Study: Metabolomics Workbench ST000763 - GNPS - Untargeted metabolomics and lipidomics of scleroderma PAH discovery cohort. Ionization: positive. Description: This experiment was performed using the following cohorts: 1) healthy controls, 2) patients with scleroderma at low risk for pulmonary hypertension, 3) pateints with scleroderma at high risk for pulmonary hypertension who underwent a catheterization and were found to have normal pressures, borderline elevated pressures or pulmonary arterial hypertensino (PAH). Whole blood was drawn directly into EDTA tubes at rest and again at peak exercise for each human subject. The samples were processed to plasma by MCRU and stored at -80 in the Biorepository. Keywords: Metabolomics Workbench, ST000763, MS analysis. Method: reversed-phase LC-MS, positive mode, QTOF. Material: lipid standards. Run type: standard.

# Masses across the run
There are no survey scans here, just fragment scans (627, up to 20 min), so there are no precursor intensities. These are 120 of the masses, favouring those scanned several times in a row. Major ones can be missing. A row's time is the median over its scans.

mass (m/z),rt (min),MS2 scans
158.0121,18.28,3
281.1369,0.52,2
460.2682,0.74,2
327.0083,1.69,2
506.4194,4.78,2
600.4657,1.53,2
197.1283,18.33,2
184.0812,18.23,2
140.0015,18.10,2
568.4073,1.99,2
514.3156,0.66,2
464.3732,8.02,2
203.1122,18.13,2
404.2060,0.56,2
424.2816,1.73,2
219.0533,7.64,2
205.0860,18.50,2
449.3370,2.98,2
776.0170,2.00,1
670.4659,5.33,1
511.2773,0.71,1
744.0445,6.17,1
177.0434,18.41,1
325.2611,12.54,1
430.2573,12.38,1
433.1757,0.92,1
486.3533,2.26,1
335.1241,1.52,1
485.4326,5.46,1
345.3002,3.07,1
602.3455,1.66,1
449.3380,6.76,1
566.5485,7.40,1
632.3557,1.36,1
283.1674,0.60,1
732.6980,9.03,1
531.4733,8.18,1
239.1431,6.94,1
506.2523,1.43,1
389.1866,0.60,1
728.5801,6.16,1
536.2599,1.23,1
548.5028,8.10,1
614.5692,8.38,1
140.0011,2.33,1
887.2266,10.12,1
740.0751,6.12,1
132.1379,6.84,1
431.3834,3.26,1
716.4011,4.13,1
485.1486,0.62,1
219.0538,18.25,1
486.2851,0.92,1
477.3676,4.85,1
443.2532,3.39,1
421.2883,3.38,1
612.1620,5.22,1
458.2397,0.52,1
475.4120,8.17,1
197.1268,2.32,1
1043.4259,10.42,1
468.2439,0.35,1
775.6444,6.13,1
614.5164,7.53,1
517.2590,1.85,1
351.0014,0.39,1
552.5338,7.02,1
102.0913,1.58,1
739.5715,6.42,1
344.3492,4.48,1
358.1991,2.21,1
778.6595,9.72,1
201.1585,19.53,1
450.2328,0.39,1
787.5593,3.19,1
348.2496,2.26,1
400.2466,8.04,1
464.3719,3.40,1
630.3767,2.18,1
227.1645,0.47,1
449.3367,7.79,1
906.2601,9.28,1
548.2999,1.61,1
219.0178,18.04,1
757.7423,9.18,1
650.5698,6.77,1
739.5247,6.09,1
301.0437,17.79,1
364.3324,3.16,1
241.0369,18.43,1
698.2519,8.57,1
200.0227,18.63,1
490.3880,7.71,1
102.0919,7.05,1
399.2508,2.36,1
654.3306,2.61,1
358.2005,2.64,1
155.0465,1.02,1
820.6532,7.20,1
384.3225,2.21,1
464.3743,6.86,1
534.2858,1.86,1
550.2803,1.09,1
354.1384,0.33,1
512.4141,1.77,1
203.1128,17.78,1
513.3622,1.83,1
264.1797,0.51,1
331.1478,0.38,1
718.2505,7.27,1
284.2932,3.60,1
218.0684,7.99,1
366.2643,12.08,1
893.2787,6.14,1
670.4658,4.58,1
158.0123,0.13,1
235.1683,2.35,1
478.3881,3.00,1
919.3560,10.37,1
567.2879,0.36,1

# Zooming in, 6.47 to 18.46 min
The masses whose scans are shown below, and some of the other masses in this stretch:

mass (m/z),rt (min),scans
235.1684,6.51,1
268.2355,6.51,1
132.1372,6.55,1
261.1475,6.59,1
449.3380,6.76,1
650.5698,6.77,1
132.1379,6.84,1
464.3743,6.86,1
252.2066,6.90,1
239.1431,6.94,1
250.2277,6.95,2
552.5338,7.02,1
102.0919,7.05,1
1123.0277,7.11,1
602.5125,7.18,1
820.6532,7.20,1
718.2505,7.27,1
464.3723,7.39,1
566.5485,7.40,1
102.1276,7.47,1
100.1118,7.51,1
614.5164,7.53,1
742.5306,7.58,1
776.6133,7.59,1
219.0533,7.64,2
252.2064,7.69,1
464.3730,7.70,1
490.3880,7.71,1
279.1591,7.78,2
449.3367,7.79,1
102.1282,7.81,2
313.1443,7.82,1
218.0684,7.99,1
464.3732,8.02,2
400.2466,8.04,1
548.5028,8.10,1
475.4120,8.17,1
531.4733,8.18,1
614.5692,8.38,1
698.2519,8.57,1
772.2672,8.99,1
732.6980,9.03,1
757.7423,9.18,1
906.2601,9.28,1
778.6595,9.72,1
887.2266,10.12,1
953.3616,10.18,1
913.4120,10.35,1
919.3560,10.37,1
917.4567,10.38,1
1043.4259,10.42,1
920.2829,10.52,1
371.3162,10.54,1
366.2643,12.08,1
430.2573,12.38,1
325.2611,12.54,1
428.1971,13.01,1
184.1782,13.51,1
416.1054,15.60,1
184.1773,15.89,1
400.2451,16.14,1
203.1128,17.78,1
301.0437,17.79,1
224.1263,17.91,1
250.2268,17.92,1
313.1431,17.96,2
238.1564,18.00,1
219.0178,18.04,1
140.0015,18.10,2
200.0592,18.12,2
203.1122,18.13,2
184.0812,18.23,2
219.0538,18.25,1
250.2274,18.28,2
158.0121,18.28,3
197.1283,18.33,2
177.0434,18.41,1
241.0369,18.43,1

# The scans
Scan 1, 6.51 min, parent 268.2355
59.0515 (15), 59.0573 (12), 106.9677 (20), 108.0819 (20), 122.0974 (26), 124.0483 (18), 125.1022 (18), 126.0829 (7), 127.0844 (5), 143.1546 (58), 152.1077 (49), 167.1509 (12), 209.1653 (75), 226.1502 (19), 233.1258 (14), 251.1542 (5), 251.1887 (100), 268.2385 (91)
Small ions: 143.1546 C8H19N2+. No confident formula. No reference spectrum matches.

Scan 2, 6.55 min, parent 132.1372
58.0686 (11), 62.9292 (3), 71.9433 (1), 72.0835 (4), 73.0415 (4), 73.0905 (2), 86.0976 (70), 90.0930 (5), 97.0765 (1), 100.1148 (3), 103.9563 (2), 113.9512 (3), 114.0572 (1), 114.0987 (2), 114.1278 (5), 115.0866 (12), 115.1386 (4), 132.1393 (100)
Tentative composition C7H18NO+. A better scan would help confirm this. (p = 0.61).
Annotated peaks: 86.0976: C5H12N+ (C2H6O lost); 114.1278: C7H16N+ (H2O lost); 132.1393: precursor

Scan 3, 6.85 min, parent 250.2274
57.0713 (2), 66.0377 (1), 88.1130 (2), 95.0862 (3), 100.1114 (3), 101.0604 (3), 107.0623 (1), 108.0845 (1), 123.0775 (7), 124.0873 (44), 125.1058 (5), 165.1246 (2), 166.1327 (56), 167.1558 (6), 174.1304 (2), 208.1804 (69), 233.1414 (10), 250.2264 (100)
Tentative composition C15H28N3+. A better scan would help confirm this. (p = 0.79).
Annotated peaks: 95.0862: C7H11+; 100.1114: C6H14N+; 124.0873: C6H10N3+; 208.1804: C12H22N3+ (C3H6 lost); 250.2264: precursor

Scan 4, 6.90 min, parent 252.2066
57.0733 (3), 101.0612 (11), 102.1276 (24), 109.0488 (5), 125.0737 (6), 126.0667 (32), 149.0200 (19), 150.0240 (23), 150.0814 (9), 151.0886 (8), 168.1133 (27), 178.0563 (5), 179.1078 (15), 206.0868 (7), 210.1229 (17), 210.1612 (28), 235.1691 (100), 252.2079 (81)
Precursor loses C3H6 to 210.1612. Small ions: 102.1276 C6H16N+. Ranked ion formulas (unconfirmed): C14H26N3O+ 0.09. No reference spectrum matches.

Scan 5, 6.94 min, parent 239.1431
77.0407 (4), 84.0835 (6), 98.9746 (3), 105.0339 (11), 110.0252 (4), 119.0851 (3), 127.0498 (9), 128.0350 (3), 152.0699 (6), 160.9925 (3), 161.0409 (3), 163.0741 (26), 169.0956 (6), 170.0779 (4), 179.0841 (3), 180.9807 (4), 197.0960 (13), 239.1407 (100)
Precursor loses C3H6 to 197.0960. No confident formula. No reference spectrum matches.

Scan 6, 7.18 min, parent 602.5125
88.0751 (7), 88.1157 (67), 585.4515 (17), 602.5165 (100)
Tentative composition C36H69NNaO4+. Another ion of the same compound would help confirm this.

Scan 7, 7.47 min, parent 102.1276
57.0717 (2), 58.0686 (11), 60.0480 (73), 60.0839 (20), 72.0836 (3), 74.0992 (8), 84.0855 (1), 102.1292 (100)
Tentative composition C6H16N+.

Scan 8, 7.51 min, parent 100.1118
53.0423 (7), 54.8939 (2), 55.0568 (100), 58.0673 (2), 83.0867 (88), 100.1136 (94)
Tentative composition C6H14N+. A better scan would help confirm this.

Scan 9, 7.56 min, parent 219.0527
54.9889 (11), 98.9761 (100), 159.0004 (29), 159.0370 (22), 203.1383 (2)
Reads as metal adduct ion. (p = 0.60)

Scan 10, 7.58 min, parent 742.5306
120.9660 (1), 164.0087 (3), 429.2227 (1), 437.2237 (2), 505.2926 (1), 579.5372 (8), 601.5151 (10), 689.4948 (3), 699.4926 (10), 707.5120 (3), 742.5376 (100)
Tentatively the lipid PE 34:0 (C39H78NO8P, [M+Na]+). (p = 0.64).
Annotated peaks: 164.0087: C2H8NNaO4P+; 601.5151: C37H70NaO4+; 699.4926: C37H73NaO8P+ (C2H5N lost); 742.5376: precursor

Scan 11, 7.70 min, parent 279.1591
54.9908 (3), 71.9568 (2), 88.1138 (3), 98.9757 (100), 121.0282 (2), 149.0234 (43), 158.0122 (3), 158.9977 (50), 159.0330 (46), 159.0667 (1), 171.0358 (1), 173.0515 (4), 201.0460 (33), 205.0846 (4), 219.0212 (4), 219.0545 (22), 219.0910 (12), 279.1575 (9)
Likely calcium adduct ion: CaC10H27N2O4+. (p = 0.73)

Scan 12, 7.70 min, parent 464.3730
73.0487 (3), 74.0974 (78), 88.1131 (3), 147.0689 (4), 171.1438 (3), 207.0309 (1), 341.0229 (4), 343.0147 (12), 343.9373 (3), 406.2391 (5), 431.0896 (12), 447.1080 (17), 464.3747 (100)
Tentative composition C28H50NO4+. (p = 0.76). Class: Steroids and steroid derivatives.
Annotated peaks: 74.0974: C4H12N+; 464.3747: precursor

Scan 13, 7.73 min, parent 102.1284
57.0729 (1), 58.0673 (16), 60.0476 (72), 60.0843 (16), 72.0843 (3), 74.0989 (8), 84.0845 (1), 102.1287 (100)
Tentative composition C6H16N+.

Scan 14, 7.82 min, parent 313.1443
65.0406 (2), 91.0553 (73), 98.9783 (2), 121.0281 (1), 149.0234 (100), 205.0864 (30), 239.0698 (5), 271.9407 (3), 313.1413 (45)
[M+H]+ of C19H20O4; probably Benzyl butyl phthalate, CCCCOC(=O)c1ccccc1C(=O)OCc1ccccc1 or a near isomer. (p = 0.81). Class: Benzene and substituted derivatives.
Annotated peaks: 91.0553: C7H7+; 149.0234: C8H5O3+; 205.0864: C12H13O3+; 239.0698: C15H11O3+ (C4H10O lost); 313.1413: precursor
Possible structures for C19H20O4 [M+H]+ (probability): Benzyl butyl phthalate, CCCCOC(=O)c1ccccc1C(=O)OCc1ccccc1: 0.45; something else: 0.55

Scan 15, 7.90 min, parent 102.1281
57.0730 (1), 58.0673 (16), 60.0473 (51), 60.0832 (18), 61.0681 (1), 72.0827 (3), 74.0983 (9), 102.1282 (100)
Tentative composition C6H16N+.

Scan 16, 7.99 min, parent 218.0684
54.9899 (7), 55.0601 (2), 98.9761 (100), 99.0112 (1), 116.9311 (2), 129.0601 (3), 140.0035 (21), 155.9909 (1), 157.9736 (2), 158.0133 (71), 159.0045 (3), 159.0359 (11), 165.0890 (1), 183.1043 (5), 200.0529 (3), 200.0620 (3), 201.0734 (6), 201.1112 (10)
Likely calcium adduct ion: CaC5H17NO4Na+. (p = 0.55)

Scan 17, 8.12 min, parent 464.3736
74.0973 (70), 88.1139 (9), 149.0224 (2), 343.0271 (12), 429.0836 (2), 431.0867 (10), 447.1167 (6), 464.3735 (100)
Tentative composition C28H50NO4+. (p = 0.76). Class: Steroids and steroid derivatives.
Annotated peaks: 74.0973: C4H12N+; 464.3735: precursor

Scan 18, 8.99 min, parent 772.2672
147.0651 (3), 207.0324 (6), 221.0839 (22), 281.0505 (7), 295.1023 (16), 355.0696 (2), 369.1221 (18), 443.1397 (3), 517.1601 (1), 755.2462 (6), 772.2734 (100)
Reads as siloxane background ion. (p = 0.95)

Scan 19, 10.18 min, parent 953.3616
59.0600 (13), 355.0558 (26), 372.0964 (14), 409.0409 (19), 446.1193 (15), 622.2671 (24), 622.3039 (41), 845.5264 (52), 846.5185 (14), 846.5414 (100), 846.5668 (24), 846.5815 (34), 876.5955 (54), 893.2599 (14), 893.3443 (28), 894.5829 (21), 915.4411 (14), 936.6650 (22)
Precursor loses C2H4O2 to 893.3443. Small ions: 59.0600 C2H7N2+. No confident formula. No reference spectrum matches.

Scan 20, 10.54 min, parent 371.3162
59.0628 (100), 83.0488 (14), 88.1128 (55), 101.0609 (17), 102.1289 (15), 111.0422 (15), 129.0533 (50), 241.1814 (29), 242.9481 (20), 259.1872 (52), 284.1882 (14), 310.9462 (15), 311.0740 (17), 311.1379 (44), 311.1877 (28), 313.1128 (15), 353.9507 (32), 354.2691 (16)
Tentative composition C22H43O4+.

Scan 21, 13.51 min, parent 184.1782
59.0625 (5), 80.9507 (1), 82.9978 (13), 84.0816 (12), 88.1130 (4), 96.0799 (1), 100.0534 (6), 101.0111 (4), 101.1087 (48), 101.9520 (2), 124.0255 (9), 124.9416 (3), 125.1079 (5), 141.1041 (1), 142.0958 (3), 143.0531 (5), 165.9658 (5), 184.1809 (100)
Tentative composition C10H22N3+. (p = 0.84).
Annotated peaks: 84.0816: C5H10N+; 88.1130: C5H14N+ (C5H8N2 lost); 101.1087: C5H13N2+ (C5H9N lost); 125.1079: C7H13N2+ (C3H9N lost); 184.1809: precursor

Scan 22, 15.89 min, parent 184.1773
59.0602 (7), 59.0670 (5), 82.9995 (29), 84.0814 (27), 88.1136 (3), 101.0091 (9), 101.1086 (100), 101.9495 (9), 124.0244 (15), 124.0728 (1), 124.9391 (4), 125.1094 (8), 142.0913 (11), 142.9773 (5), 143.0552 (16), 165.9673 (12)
No confident formula. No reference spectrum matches.

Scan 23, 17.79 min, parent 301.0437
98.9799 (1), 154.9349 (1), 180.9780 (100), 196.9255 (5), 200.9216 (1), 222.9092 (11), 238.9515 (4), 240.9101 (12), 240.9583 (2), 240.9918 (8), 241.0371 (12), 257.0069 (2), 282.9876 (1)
Reads as inorganic or metal-containing ion. (p = 0.80)

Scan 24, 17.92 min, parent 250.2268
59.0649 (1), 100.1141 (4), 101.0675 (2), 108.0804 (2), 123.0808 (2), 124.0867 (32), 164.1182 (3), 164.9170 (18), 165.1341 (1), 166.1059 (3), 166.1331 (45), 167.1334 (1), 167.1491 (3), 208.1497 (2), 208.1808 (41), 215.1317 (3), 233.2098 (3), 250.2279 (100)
C15H28N3+; most likely C15H27N3 as [M+H]+. No structure assigned. (p = 0.85).
Annotated peaks: 124.0867: C6H10N3+; 164.1182: C9H14N3+ (C6H14 lost); 166.1331: C9H16N3+ (C6H12 lost); 208.1808: C12H22N3+ (C3H6 lost); 250.2279: precursor

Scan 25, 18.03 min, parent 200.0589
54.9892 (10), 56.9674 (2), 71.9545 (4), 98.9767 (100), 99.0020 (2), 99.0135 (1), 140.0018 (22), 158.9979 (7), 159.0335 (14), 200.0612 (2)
Likely calcium adduct ion: CaC7H14NO3+. (p = 0.58)

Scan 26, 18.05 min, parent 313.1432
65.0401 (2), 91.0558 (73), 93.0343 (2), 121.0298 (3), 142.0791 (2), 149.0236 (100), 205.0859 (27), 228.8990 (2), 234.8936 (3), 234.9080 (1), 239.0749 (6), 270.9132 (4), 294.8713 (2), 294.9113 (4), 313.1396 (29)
[M+H]+ of C19H20O4; probably Benzyl butyl phthalate, CCCCOC(=O)c1ccccc1C(=O)OCc1ccccc1 or a near isomer. (p = 0.79). Class: Benzene and substituted derivatives. A better scan would help confirm this.
Annotated peaks: 149.0236: C8H5O3+; 205.0859: C12H13O3+

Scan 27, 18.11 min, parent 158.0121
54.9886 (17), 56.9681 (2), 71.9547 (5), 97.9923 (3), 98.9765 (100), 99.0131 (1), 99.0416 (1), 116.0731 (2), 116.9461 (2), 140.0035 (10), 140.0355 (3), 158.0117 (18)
Reads as inorganic or metal-containing ion. (p = 0.80)

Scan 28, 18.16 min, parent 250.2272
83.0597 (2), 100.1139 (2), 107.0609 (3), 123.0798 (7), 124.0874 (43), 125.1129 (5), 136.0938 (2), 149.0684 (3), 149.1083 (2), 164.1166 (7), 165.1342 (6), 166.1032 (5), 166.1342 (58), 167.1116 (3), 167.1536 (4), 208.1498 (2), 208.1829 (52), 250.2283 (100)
Tentative composition C15H28N3+. A better scan would help confirm this. (p = 0.72).
Annotated peaks: 107.0609: C6H7N2+; 123.0798: C6H9N3+•; 124.0874: C6H10N3+; 149.1083: C9H13N2+; 166.1342: C9H16N3+ (C6H12 lost); 167.1536: C10H19N2+ (C5H9N lost); 250.2283: precursor

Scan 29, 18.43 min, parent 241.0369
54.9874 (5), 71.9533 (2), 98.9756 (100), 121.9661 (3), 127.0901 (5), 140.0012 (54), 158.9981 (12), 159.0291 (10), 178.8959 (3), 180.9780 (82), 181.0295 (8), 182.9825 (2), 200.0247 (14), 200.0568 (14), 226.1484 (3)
Reads as metal adduct ion. (p = 0.53)

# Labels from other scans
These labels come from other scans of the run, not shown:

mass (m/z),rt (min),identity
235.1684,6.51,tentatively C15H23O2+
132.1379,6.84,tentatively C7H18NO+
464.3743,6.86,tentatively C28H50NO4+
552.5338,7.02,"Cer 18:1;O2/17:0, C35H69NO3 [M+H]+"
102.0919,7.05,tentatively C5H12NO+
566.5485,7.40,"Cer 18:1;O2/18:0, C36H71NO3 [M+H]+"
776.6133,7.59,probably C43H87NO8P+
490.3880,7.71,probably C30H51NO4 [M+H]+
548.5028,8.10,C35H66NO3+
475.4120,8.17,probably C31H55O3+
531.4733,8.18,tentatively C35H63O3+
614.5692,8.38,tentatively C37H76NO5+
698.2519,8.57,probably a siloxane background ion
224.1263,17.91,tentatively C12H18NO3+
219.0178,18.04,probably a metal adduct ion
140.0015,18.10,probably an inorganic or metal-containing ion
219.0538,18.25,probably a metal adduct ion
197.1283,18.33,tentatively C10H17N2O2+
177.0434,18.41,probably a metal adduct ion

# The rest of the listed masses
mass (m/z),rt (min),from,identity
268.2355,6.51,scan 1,no label
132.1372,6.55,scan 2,tentatively C7H18NO+
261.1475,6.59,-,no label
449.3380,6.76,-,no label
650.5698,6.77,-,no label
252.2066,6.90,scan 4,no label
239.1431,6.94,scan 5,no label
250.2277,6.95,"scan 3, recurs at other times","tentatively C15H28N3+ (perhaps background, or a peak's tail)"
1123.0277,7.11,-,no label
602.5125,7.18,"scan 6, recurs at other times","tentatively C36H69NNaO4+ (perhaps background, or a peak's tail)"
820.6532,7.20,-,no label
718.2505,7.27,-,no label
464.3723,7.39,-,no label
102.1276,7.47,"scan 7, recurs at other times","tentatively C6H16N+ (perhaps background, or a peak's tail)"
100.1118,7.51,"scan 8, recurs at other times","tentatively C6H14N+ (perhaps background, or a peak's tail)"
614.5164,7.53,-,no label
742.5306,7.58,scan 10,"tentatively PE 34:0, C39H78NO8P [M+Na]+"
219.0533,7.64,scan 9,probably a metal adduct ion
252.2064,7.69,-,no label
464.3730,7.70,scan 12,tentatively C28H50NO4+
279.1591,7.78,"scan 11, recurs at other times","probably a calcium adduct ion (perhaps background, or a peak's tail)"
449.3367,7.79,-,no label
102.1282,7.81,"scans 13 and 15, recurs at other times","tentatively C6H16N+ (perhaps background, or a peak's tail)"
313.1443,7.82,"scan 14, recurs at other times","likely Benzyl butyl phthalate or an isomer, C19H20O4 [M+H]+, usually a lab contaminant (perhaps background, or a peak's tail)"
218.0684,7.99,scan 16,probably a calcium adduct ion
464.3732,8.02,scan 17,tentatively C28H50NO4+
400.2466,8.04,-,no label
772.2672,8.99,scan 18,probably a siloxane background ion
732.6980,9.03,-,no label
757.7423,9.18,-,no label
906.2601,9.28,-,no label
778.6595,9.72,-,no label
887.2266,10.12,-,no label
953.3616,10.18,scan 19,no label
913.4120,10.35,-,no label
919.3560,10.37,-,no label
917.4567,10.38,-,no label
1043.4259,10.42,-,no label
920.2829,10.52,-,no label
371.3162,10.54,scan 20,tentatively C22H43O4+
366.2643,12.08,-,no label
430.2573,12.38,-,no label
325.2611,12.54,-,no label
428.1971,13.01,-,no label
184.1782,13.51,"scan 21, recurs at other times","tentatively C10H22N3+ (perhaps background, or a peak's tail)"
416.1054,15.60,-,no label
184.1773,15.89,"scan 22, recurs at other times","no label (perhaps background, or a peak's tail)"
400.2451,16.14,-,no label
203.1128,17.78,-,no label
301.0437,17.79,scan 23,probably an inorganic or metal-containing ion
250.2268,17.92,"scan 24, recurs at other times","probably C15H27N3 [M+H]+ (perhaps background, or a peak's tail)"
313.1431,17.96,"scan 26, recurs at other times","likely Benzyl butyl phthalate or an isomer, C19H20O4 [M+H]+, usually a lab contaminant (perhaps background, or a peak's tail)"
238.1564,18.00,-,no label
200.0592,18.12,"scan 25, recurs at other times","probably a calcium adduct ion (perhaps background, or a peak's tail)"
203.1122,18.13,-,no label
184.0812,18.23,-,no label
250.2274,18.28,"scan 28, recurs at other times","tentatively C15H28N3+ (perhaps background, or a peak's tail)"
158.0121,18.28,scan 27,probably an inorganic or metal-containing ion
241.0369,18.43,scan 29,probably a metal adduct ion